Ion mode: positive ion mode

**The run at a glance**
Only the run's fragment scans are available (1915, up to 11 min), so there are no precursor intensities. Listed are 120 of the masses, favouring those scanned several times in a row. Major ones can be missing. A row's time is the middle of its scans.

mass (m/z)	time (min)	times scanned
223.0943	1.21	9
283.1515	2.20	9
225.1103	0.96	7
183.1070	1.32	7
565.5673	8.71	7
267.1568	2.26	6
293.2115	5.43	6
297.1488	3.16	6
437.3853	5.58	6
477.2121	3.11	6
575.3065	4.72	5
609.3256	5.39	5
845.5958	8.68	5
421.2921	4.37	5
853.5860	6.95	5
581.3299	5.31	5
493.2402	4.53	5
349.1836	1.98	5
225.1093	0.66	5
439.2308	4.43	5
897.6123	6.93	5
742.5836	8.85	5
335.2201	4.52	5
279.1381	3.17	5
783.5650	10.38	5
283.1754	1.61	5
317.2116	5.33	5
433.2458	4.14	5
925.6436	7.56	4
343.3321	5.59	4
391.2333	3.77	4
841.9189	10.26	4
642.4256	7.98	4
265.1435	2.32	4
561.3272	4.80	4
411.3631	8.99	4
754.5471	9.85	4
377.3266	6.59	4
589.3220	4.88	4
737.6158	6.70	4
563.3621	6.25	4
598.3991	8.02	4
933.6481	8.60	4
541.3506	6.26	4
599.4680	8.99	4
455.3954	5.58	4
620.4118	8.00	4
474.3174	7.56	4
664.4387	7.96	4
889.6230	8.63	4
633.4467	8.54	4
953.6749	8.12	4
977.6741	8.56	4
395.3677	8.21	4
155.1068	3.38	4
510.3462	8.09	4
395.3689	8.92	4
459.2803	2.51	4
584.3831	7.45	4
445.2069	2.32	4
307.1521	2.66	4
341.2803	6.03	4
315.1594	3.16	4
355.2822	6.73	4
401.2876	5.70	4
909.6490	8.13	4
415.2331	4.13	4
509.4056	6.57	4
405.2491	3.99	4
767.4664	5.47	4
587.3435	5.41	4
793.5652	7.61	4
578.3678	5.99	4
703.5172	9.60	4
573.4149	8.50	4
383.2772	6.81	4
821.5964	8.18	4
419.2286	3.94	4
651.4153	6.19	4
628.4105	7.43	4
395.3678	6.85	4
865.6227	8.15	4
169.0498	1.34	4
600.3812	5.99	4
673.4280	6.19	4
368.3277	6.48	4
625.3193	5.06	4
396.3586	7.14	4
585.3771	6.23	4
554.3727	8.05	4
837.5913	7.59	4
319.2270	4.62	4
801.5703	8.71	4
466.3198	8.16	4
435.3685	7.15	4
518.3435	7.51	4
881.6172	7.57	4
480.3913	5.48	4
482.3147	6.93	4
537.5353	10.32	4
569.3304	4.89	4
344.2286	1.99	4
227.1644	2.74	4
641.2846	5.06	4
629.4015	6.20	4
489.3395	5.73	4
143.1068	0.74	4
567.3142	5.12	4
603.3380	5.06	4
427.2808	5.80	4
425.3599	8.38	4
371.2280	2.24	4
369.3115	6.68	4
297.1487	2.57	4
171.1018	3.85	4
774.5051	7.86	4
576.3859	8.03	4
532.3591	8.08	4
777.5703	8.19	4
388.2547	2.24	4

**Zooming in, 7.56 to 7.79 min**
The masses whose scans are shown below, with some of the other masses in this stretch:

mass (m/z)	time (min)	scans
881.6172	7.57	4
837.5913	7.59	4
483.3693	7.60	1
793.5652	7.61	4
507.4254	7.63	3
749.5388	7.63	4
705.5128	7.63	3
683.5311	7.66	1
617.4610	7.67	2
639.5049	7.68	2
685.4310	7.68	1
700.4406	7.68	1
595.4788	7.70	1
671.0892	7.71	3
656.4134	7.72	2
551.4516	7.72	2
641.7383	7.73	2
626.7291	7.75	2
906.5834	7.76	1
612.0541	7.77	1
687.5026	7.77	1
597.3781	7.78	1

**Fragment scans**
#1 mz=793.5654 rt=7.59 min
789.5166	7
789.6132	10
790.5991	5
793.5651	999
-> Best ion formula, uncertain: C40H82NaO13+. This ion alone may not settle the call.

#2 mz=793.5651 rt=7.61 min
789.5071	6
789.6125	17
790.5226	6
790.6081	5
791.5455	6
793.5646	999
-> Best ion formula, uncertain: C40H82NaO13+. This ion alone may not settle the call.

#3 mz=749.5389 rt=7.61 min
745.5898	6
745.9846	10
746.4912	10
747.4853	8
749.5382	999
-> Best ion formula, uncertain: C38H78NaO12+. This ion alone may not settle the call.

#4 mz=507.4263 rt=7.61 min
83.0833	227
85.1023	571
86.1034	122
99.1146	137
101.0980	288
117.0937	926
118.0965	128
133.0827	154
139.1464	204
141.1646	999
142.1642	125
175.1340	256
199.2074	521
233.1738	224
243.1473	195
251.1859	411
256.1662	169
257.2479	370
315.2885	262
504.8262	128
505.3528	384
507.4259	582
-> Best ion formula, uncertain: C28H59O7+. A better scan would help confirm this.

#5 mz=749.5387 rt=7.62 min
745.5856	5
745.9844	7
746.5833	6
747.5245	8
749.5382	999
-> Best ion formula, uncertain: C38H78NaO12+. This ion alone may not settle the call.

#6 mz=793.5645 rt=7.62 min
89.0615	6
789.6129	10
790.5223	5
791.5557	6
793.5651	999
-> Best ion formula, uncertain: C40H82NaO13+. This ion alone may not settle the call.

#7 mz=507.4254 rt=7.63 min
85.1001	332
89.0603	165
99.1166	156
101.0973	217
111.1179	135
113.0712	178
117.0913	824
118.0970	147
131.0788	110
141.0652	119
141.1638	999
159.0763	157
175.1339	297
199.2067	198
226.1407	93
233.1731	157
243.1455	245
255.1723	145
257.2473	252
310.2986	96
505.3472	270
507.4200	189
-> Best ion formula, uncertain: C28H59O7+. (p = 0.59).
Fragment ions: m/z 507.4200 C28H59O7+ precursor | m/z 257.2473 C16H33O2+ | m/z 141.1638 C10H21+ | m/z 117.0913 C6H13O2+ | m/z 99.1166 C7H15+ | m/z 85.1001 C6H13+

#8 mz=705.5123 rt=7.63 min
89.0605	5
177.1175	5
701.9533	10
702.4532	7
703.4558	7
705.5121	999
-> Best ion formula, uncertain: C36H74NaO11+. This ion alone may not settle the call.

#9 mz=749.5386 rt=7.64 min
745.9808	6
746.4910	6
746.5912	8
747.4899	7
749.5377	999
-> Best ion formula, uncertain: C38H78NaO12+. This ion alone may not settle the call.

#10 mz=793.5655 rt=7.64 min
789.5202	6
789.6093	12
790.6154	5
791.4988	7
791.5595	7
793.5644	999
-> Best ion formula, uncertain: C40H82NaO13+. This ion alone may not settle the call.

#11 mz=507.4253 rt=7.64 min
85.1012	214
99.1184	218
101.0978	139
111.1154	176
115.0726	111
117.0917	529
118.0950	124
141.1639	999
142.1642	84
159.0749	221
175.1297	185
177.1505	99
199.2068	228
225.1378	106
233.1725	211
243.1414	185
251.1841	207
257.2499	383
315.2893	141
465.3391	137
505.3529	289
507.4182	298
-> Best ion formula, uncertain: C28H59O7+. A better scan would help confirm this.

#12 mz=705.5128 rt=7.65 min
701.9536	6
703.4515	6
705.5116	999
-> Best ion formula, uncertain: C36H74NaO11+. This ion alone may not settle the call.

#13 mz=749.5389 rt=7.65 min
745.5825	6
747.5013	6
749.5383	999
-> Best ion formula, uncertain: C38H78NaO12+. This ion alone may not settle the call.

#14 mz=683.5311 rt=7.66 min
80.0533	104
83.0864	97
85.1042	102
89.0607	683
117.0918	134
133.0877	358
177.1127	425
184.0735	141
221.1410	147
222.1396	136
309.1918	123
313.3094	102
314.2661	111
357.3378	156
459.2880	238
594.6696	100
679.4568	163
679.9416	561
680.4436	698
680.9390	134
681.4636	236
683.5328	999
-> C36H75O11+; most likely C36H74O11 as [M+H]+. No structure assigned.

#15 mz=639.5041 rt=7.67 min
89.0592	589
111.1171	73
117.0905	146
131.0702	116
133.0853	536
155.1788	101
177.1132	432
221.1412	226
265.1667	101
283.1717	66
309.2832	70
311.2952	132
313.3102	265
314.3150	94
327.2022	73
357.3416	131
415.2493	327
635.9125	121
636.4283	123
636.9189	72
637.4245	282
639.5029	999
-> Best ion formula, uncertain: C34H71O10+. A better scan would help confirm this.

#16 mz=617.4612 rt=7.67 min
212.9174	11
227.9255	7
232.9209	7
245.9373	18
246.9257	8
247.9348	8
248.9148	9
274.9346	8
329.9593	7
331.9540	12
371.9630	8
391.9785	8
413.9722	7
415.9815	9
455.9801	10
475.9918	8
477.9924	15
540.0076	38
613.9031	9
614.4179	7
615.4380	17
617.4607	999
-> Best ion formula, uncertain: C32H66NaO9+. This ion alone may not settle the call.

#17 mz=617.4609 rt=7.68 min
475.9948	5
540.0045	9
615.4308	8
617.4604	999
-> Best ion formula, uncertain: C32H66NaO9+. This ion alone may not settle the call.

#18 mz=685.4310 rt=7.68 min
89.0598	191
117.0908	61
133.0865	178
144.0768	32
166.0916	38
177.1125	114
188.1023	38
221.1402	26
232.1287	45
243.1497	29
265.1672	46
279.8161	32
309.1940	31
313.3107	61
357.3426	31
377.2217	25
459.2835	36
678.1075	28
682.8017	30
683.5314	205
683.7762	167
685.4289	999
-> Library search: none. No formula scored well. Fragments with one fitting formula: 117.0908 C6H13O2+, 89.0598 C4H9O2+. Commonly read as 89.0598 (polyethylene glycol unit), though other structures fit.

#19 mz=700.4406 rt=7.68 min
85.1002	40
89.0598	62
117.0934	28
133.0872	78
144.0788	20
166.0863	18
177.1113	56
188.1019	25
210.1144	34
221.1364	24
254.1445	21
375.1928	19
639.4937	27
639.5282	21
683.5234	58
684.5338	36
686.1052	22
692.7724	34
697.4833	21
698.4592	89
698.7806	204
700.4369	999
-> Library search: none. No formula scored well. Fragments with one fitting formula: 166.0863 C9H12NO2+, 89.0598 C4H9O2+. Commonly read as 89.0598 (polyethylene glycol unit), though other structures fit.

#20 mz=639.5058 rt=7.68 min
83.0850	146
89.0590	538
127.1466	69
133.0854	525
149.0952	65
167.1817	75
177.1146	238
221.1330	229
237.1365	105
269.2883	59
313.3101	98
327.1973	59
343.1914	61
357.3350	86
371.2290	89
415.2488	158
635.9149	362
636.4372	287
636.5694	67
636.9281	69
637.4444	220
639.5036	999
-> Ion formula C34H71O10+; adduct and structure open. A better scan would help confirm this.

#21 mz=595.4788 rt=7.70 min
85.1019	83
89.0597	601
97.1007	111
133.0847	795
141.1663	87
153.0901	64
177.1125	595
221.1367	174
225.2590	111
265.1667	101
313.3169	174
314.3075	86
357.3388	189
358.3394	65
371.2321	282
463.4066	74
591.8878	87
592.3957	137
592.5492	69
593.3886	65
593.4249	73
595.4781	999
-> C32H67O9+; most likely C32H66O9 as [M+H]+. No structure assigned. A better scan would help confirm this. (p = 0.76).
Structure candidates for C32H66O9 [M+H]+, most likely first: CCCCCCCCCCCCCCCCOCCOCCOCCOCCOCCOCCOCCOCCO 31% | CC(C)(C)OCCCCCCCCCCCCCCOCCOCCOCCOCCOCCOCCOCCO 4% | other 65%
Fragment ions: m/z 595.4781 C32H67O9+ precursor | m/z 153.0901 C9H13O2+ | m/z 97.1007 C7H13+ | m/z 85.1019 C6H13+

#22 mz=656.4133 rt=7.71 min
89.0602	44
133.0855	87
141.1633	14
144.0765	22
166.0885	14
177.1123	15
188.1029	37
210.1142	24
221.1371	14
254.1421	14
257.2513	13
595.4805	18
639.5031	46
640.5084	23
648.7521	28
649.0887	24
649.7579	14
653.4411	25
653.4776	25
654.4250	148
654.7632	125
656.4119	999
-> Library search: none. No formula scored well. Fragments with one fitting formula: 144.0765 C5H10N3O2+, 141.1633 C10H21+, 133.0855 C6H13O3+, 89.0602 C4H9O2+. Commonly read as 133.0855 (polyethylene glycol unit), 89.0602 (polyethylene glycol unit), though other structures fit.

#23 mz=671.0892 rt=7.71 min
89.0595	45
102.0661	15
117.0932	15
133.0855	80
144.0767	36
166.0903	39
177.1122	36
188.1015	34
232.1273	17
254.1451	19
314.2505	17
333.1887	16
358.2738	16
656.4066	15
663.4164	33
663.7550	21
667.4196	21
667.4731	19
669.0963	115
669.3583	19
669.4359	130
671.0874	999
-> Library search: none. No formula scored well. Fragments with one fitting formula: 133.0855 C6H13O3+, 102.0661 C3H8N3O+, 89.0595 C4H9O2+. Commonly read as 133.0855 (polyethylene glycol unit), 89.0595 (polyethylene glycol unit), though other structures fit.

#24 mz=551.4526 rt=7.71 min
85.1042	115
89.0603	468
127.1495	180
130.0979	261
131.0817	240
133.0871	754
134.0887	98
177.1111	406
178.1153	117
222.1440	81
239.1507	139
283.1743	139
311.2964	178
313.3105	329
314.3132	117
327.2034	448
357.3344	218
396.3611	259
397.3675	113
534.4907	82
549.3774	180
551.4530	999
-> Ion formula C30H63O8+; adduct and structure open. A better scan would help confirm this.

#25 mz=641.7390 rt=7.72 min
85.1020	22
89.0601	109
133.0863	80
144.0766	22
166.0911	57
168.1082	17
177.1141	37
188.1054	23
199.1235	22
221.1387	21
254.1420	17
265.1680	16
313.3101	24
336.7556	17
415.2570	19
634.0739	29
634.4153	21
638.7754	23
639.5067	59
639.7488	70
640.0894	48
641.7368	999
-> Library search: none. No formula scored well. Fragments with one fitting formula: 144.0766 C5H10N3O2+, 133.0863 C6H13O3+, 89.0601 C4H9O2+. Commonly read as 133.0863 (polyethylene glycol unit), 89.0601 (polyethylene glycol unit), though other structures fit.

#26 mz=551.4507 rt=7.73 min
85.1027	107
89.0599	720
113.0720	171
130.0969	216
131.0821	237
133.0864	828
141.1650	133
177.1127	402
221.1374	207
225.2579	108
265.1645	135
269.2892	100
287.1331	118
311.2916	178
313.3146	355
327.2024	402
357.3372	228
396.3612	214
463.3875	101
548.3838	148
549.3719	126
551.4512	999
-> Ion formula C30H63O8+; adduct and structure open. A better scan would help confirm this.

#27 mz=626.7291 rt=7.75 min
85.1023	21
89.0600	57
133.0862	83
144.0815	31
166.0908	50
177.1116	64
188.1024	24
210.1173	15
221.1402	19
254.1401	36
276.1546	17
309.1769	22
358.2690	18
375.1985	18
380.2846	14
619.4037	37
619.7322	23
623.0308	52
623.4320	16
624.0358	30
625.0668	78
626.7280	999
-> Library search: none. No formula scored well. Fragments with one fitting formula: 133.0862 C6H13O3+, 89.0600 C4H9O2+. Commonly read as 133.0862 (polyethylene glycol unit), 89.0600 (polyethylene glycol unit), though other structures fit.

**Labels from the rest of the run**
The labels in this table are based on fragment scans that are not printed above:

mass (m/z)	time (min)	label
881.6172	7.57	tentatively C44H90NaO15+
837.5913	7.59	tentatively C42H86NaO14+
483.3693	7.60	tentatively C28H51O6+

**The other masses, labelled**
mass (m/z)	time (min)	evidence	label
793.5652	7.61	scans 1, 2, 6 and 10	tentatively C40H82NaO13+
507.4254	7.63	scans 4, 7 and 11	tentatively C28H59O7+, in a PEG-type series, so probably a contaminant
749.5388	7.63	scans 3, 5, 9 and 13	tentatively C38H78NaO12+
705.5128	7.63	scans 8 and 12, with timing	probably [M+Na]+ of the molecule that gives 683.5311 (C36H74O11), in a PEG-type series, so probably a contaminant
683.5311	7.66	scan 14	probably C36H74O11 [M+H]+, in a PEG-type series, so probably a contaminant
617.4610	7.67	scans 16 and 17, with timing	probably [M+Na]+ of the molecule that gives 595.4788 (C32H66O9), in a PEG-type series, so probably a contaminant
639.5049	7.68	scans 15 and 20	tentatively C34H71O10+, in a PEG-type series, so probably a contaminant
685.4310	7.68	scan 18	unknown
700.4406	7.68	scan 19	unknown
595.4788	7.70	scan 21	probably C32H66O9 [M+H]+, in a PEG-type series, so probably a contaminant
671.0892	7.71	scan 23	unknown
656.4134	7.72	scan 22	unknown
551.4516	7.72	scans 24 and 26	probably C30H63O8+, in a PEG-type series, so probably a contaminant
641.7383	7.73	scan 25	unknown
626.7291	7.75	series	likely an ethoxylated polymer, in a series with steps of C2H4O
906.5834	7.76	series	likely an ethoxylated polymer, in a series with steps of C2H4O
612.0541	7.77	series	likely an ethoxylated polymer, in a series with steps of C2H4O
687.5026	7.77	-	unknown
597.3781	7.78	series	likely an ethoxylated polymer, in a series with steps of C2H4O

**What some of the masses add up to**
- At 7.66 min, 2 masses probably come from one molecule, C36H74O11, in a PEG-type series, so probably a contaminant: 683.5311 [M+H]+ and 705.5128 [M+Na]+.
- At 7.70 min, 2 masses probably come from one molecule, C32H66O9, in a PEG-type series, so probably a contaminant: 595.4788 [M+H]+ and 617.4610 [M+Na]+.